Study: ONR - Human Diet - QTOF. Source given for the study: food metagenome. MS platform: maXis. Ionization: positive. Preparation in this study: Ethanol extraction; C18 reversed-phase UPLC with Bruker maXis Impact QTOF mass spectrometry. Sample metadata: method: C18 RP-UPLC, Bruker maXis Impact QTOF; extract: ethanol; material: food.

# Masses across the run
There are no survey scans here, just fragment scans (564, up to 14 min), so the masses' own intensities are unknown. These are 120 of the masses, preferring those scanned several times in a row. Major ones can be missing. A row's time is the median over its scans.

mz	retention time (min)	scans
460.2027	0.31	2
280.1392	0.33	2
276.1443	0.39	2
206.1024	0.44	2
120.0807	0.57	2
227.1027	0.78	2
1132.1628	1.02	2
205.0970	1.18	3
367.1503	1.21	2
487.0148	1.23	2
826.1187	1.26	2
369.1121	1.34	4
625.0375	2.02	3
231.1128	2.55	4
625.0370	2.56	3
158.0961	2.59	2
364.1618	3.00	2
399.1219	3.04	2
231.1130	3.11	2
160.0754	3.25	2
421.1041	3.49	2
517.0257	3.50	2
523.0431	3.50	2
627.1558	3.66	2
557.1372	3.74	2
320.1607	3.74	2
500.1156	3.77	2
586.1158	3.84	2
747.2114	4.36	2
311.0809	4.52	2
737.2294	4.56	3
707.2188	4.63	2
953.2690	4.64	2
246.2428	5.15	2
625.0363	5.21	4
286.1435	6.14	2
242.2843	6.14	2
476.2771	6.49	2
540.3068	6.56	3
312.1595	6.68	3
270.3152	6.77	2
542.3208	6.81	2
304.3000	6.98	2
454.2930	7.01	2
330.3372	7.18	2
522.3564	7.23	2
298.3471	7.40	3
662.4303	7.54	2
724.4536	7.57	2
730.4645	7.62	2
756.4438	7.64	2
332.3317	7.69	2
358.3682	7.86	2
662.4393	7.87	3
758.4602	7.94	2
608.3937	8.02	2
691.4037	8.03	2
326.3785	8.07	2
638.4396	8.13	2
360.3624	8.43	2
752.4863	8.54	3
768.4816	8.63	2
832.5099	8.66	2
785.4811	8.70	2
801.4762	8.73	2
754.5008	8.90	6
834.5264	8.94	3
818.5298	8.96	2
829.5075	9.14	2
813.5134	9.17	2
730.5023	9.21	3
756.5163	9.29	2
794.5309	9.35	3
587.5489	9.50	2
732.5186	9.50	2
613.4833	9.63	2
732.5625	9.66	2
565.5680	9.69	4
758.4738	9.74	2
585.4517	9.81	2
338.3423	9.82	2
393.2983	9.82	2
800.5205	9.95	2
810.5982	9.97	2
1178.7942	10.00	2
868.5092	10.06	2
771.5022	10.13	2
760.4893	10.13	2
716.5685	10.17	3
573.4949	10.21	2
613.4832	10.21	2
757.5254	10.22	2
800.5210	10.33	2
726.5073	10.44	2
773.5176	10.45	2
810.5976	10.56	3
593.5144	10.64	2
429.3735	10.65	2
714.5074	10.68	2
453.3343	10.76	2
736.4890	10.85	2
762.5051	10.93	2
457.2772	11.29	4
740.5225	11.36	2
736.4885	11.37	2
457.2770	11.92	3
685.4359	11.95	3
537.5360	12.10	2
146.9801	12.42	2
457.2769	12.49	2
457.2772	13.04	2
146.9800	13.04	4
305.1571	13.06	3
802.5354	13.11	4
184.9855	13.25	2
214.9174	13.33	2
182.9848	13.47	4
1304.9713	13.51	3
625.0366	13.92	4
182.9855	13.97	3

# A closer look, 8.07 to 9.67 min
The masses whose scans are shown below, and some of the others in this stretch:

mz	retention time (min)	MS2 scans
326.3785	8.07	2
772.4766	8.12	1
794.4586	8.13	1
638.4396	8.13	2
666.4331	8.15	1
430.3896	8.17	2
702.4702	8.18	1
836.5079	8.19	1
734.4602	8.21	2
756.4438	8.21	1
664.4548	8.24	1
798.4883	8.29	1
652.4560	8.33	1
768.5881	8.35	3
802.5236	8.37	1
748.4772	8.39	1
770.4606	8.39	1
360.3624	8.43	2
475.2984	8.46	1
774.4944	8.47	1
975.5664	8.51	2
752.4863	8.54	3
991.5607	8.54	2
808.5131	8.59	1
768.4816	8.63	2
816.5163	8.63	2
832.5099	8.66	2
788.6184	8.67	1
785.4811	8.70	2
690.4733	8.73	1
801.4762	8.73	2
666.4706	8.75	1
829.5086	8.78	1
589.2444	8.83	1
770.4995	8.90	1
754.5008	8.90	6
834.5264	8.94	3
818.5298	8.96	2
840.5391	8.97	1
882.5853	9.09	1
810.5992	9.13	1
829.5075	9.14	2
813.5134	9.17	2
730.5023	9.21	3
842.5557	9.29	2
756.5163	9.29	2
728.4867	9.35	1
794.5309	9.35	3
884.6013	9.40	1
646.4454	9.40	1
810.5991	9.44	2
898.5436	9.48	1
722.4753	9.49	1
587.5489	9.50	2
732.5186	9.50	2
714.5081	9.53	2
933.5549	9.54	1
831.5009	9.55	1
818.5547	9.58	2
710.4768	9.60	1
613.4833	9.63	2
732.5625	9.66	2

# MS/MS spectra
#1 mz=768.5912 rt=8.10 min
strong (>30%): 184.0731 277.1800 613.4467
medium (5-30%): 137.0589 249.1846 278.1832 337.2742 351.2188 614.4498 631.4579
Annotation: Tentative composition C44H83NO7P+.
Assigned peaks: 613.4467 C34H64NO6P+• | 351.2188 C23H29NO2+• | 337.2742 C21H37O3+ | 277.1800 C17H25O3+ | 249.1846 C16H25O2+ | 184.0731 C5H15NO4P+ | 137.0589 C8H9O2+

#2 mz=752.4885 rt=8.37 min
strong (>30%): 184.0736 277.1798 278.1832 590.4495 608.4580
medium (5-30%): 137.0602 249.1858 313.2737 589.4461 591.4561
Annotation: Tentative composition C41H71NO9P+. This scan alone may not settle the call.
Assigned peaks: 589.4461 C36H61O6+ | 313.2737 C19H37O3+ | 277.1798 C17H25O3+ | 184.0736 C5H15NO4P+ | 137.0602 C8H9O2+

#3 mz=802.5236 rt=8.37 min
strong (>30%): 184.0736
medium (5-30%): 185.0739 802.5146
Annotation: Likely formula C42H76NO11P ([M+H]+, ion C42H77NO11P+).
Assigned peaks: 802.5146 precursor | 184.0736 C5H15NO4P+

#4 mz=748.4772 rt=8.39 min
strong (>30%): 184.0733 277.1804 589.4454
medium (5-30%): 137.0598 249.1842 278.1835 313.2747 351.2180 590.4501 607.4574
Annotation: Tentative composition C38H71NO11P+.
Assigned peaks: 607.4574 C36H63O7+ | 589.4454 C36H61O6+ | 277.1804 C17H25O3+ | 249.1842 C16H25O2+ | 184.0733 C5H15NO4P+ | 137.0598 C8H9O2+

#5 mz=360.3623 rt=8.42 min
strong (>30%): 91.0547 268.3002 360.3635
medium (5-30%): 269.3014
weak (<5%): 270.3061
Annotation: [M]+ of C25H46N: Cetalkonium, CCCCCCCCCCCCCCCC[N+](C)(C)Cc1ccccc1, or an isomer much like it.
Assigned peaks: 360.3635 precursor | 268.3002 C18H38N+ | 91.0547 C7H7+

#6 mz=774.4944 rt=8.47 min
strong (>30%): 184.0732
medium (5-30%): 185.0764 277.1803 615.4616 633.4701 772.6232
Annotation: Formula: undetermined. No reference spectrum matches. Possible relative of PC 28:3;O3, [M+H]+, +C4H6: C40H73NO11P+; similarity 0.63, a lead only.

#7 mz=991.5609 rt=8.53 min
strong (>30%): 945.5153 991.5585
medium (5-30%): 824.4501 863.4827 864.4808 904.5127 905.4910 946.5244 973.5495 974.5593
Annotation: Neutral losses: H2O to 973.5495, C2H6O to 945.5153. Formula: undetermined. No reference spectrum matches.

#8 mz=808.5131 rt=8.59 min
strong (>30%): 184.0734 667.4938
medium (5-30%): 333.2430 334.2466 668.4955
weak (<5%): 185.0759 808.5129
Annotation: Tentative composition C44H75NO10P+.
Assigned peaks: 808.5129 precursor | 667.4938 C42H67O6+ | 333.2430 C21H33O3+ | 184.0734 C5H15NO4P+

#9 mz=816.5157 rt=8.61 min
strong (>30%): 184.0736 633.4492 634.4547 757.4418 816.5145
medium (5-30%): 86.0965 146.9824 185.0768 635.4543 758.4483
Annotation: Composition C44H76NNaO9P+; not identified further.
Assigned peaks: 816.5145 precursor | 758.4483 C41H68NaO9P+• | 757.4418 C41H67NaO9P+ | 146.9824 C2H5NaO4P+ | 86.0965 C5H12N+

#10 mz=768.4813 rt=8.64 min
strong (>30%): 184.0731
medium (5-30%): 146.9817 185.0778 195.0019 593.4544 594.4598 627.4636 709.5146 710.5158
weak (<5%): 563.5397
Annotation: Composition C41H71NO10P+; not identified further.
Assigned peaks: 184.0731 C5H15NO4P+

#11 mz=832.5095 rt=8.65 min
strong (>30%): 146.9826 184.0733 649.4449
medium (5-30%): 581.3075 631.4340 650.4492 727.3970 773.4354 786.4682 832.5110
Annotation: Tentative composition C44H76NNaO10P+.
Assigned peaks: 832.5110 precursor | 786.4682 C42H70NNaO9P+ | 773.4354 C41H67NaO10P+

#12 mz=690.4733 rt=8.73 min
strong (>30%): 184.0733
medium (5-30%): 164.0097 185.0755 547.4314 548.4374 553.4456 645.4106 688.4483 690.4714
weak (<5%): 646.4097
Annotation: Tentative composition C36H69NO9P+. This scan alone may not settle the call.
Assigned peaks: 690.4714 precursor | 645.4106 C34H62O9P+ | 553.4456 C33H61O6+ | 184.0733 C5H15NO4P+ | 164.0097 C4H7NO4P+

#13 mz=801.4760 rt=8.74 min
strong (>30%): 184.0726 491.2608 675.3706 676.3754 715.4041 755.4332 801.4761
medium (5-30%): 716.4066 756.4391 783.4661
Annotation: Neutral losses: H2O to 783.4661, C2H6O to 755.4332. Formula: undetermined. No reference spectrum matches.

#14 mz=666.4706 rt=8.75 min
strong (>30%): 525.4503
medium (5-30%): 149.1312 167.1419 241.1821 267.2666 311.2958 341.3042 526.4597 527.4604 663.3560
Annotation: Tentative composition C34H69NO9P+.
Assigned peaks: 525.4503 C32H61O5+ | 341.3042 C21H41O3+ | 167.1419 C11H19O+

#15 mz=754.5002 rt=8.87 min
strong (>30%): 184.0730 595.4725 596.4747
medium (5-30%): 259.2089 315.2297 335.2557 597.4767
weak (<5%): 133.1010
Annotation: Composition C41H73NO9P+; not identified further.
Assigned peaks: 595.4725 C39H63O4+ | 184.0730 C5H15NO4P+ | 133.1010 C10H13+

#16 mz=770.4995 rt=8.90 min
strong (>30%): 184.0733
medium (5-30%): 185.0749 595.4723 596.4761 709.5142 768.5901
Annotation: Likely formula C41H72NO10P ([M+H]+, ion C41H73NO10P+).
Assigned peaks: 595.4723 C39H63O4+ | 184.0733 C5H15NO4P+

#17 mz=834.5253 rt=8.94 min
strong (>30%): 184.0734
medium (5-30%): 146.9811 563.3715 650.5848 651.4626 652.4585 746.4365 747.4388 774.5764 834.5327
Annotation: Tentatively the lipid PC 38:8;O2 (C46H76NO10P, [M+H]+). This scan alone may not settle the call.
Assigned peaks: 834.5327 precursor | 746.4365 C41H65NO9P+ | 652.4585 C40H62NO6+ | 651.4626 C41H63O6+ | 650.5848 C44H76NO2+ | 184.0734 C5H15NO4P+

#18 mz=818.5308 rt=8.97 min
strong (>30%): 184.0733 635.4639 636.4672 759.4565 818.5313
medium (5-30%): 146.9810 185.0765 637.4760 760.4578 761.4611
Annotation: Tentative composition C44H78NNaO9P+.
Assigned peaks: 818.5313 precursor | 759.4565 C41H69NaO9P+ | 146.9810 C2H5NaO4P+

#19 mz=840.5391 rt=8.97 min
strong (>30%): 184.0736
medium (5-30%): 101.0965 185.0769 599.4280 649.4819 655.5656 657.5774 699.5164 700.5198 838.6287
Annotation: Tentative composition C45H79NO11P+. Likely class: Glycerophospholipids.
Assigned peaks: 655.5656 C43H75O4+ | 649.4819 C42H65O5+ | 184.0736 C5H15NO4P+ | 101.0965 C6H13O+

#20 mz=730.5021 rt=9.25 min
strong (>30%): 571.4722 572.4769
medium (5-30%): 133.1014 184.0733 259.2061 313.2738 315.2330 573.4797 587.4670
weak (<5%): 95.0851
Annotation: Tentative composition C39H73NO9P+.
Assigned peaks: 587.4670 C37H63O5+ | 571.4722 C37H63O4+ | 313.2738 C19H37O3+ | 259.2061 C18H27O+ | 184.0733 C5H15NO4P+ | 133.1014 C10H13+ | 95.0851 C7H11+

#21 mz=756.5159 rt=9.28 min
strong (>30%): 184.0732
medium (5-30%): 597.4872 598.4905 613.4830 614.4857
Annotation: Tentative composition C41H75NO9P+.
Assigned peaks: 613.4830 C39H65O5+ | 597.4872 C39H65O4+ | 184.0732 C5H15NO4P+

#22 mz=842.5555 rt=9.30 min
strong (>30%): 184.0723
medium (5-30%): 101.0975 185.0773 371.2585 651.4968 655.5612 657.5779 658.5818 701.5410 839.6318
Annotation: Tentative composition C45H81NO11P+.
Assigned peaks: 371.2585 C24H35O3+ | 184.0723 C5H15NO4P+

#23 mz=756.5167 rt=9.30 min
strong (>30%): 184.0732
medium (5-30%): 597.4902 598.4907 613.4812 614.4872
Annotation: Tentative composition C41H75NO9P+.
Assigned peaks: 184.0732 C5H15NO4P+

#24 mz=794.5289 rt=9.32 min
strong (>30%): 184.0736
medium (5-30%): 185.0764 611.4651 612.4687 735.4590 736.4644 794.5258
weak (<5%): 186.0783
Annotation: Tentative composition C42H78NNaO9P+. Another ion of the same compound would help confirm this.

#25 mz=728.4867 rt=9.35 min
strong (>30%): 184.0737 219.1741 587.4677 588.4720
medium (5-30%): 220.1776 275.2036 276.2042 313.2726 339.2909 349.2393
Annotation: Composition C39H71NO9P+; not identified further. Likely class: Glycerophospholipids.
Assigned peaks: 587.4677 C37H63O5+ | 339.2909 C24H37N+• | 313.2726 C19H37O3+ | 219.1741 C15H23O+ | 184.0737 C5H15NO4P+

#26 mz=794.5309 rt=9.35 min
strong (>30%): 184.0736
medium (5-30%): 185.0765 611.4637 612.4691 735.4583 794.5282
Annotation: Tentative composition C42H78NNaO9P+. Another ion of the same compound would help confirm this.
Assigned peaks: 794.5282 precursor | 735.4583 C39H69NaO9P+

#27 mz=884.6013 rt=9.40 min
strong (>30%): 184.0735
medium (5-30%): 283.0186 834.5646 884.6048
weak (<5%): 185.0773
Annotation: Tentative composition C48H87NO11P+. The call may need more than this one scan.
Assigned peaks: 884.6048 precursor | 834.5646 C47H81NO9P+ | 184.0735 C5H15NO4P+

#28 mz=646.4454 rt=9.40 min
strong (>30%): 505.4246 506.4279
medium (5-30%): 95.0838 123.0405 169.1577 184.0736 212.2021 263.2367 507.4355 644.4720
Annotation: Level 4: C34H65NO8P+.
Assigned peaks: 505.4246 C32H57O4+ | 263.2367 C18H31O+ | 184.0736 C5H15NO4P+ | 169.1577 C11H21O+

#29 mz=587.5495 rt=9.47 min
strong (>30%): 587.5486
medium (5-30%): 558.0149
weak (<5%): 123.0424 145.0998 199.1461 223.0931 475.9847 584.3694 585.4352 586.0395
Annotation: Composition C36H72N2NaO2+; not identified further. Another ion of the same compound would help confirm this.

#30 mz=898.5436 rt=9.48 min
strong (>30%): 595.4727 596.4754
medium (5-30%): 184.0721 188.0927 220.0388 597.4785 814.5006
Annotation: Probably PI 38:7, C47H77O13P, as [M+NH4]+.
Assigned peaks: 814.5006 C46H73NO9P+ | 595.4727 C39H63O4+

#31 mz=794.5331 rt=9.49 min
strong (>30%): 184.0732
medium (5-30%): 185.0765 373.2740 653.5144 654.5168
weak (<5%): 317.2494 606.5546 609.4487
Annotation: Tentative composition C44H77NO9P+. Likely class: Glycerophospholipids.
Assigned peaks: 653.5144 C42H69O5+ | 373.2740 C24H37O3+ | 184.0732 C5H15NO4P+

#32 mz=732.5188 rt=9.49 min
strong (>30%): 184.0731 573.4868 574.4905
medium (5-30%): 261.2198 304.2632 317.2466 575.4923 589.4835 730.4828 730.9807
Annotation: Tentative composition C39H75NO9P+.
Assigned peaks: 589.4835 C37H65O5+ | 573.4868 C37H65O4+ | 317.2466 C21H33O2+ | 304.2632 C20H34NO+ | 184.0731 C5H15NO4P+

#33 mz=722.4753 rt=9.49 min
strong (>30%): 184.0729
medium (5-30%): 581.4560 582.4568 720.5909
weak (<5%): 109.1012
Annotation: Composition C40H69NO8P+; not identified further. Likely class: Glycerophospholipids.
Assigned peaks: 581.4560 C38H61O4+ | 184.0729 C5H15NO4P+ | 109.1012 C8H13+

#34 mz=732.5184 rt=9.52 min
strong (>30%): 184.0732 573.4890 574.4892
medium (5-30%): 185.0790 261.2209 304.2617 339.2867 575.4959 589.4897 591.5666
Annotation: Tentative composition C39H75NO9P+.
Assigned peaks: 573.4890 C37H65O4+ | 261.2209 C18H29O+ | 184.0732 C5H15NO4P+

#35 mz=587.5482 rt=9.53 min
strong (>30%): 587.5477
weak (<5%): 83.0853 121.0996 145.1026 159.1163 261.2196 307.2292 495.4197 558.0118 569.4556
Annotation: Composition C36H72N2NaO2+; not identified further. Another ion of the same compound would help confirm this.

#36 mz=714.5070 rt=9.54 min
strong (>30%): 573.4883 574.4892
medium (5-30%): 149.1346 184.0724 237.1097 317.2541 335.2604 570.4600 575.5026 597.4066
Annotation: Composition C39H73NO8P+; not identified further.
Assigned peaks: 597.4066 C37H58O4P+ | 575.5026 C37H67O4+ | 573.4883 C37H65O4+ | 184.0724 C5H15NO4P+

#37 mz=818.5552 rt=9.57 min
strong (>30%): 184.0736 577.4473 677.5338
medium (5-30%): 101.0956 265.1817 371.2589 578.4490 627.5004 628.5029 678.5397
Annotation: Tentative composition C43H81NO11P+.
Assigned peaks: 678.5397 C41H74O7+• | 677.5338 C41H73O7+ | 577.4473 C35H61O6+ | 371.2589 C24H35O3+ | 184.0736 C5H15NO4P+ | 101.0956 C6H13O+

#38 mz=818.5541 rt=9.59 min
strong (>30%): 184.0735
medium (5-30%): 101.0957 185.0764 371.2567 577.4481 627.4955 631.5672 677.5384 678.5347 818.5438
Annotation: Tentative composition C43H81NO11P+.
Assigned peaks: 818.5438 precursor | 631.5672 C41H75O4+ | 371.2567 C24H35O3+ | 184.0735 C5H15NO4P+ | 101.0957 C6H13O+

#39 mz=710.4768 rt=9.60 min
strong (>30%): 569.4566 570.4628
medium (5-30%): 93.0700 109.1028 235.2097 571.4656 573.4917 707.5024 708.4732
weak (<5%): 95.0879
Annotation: Lipid: PE 34:5 (C39H68NO8P, [M+H]+).
Assigned peaks: 569.4566 C37H61O4+ | 93.0700 C7H9+

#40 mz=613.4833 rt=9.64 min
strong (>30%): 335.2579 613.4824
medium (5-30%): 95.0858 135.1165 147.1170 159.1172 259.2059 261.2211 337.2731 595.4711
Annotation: Composition C39H65O5+; not identified further.
Assigned peaks: 613.4824 precursor | 595.4711 C39H63O4+ | 337.2731 C21H37O3+ | 335.2579 C21H35O3+ | 261.2211 C18H29O+ | 259.2059 C18H27O+ | 159.1172 C12H15+ | 147.1170 C11H15+ | 135.1165 C10H15+ | 95.0858 C7H11+

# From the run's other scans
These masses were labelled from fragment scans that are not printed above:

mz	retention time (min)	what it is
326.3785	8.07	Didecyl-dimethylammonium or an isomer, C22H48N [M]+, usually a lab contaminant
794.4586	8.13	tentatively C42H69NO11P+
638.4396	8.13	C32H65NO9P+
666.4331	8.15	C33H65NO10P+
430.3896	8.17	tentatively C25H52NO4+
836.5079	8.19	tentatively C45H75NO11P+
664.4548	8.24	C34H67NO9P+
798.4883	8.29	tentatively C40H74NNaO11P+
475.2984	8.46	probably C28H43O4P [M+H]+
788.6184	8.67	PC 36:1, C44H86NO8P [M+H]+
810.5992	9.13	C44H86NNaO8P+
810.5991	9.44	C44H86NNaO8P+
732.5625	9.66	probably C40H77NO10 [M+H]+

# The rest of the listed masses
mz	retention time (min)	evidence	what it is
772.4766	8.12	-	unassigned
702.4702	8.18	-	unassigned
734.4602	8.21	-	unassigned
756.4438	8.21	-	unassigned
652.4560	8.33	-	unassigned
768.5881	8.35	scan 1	tentatively C44H83NO7P+
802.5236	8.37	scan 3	probably C42H76NO11P [M+H]+
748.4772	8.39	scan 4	tentatively C38H71NO11P+
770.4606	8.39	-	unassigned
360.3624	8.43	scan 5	Cetalkonium or an isomer, C25H46N [M]+, usually a lab contaminant
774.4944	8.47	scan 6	unassigned
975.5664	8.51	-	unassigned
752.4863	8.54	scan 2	tentatively C41H71NO9P+
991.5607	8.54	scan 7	unassigned
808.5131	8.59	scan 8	tentatively C44H75NO10P+
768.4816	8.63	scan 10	C41H71NO10P+
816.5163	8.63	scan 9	C44H76NNaO9P+
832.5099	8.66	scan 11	tentatively C44H76NNaO10P+
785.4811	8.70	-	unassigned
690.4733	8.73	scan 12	tentatively C36H69NO9P+
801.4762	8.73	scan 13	unassigned
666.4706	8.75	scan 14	tentatively C34H69NO9P+
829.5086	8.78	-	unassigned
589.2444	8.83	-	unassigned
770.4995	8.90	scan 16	probably C41H72NO10P [M+H]+
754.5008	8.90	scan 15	C41H73NO9P+
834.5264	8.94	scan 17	tentatively PC 38:8;O2, C46H76NO10P [M+H]+
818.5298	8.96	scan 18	tentatively C44H78NNaO9P+
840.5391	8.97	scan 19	tentatively C45H79NO11P+
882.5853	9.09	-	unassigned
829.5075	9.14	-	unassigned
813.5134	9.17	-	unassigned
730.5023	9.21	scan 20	tentatively C39H73NO9P+
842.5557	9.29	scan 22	tentatively C45H81NO11P+
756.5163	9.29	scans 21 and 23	tentatively C41H75NO9P+
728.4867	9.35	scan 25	C39H71NO9P+
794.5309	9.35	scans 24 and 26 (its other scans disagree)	tentatively C42H78NNaO9P+
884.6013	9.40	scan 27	tentatively C48H87NO11P+
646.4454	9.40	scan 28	C34H65NO8P+
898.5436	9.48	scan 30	likely PI 38:7, C47H77O13P [M+NH4]+
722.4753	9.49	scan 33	C40H69NO8P+
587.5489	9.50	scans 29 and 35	probably C36H72N2NaO2+
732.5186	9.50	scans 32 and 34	tentatively C39H75NO9P+
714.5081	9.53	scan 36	C39H73NO8P+
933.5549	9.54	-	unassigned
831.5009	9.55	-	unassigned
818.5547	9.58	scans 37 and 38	tentatively C43H81NO11P+
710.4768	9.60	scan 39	PE 34:5, C39H68NO8P [M+H]+
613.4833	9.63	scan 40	C39H65O5+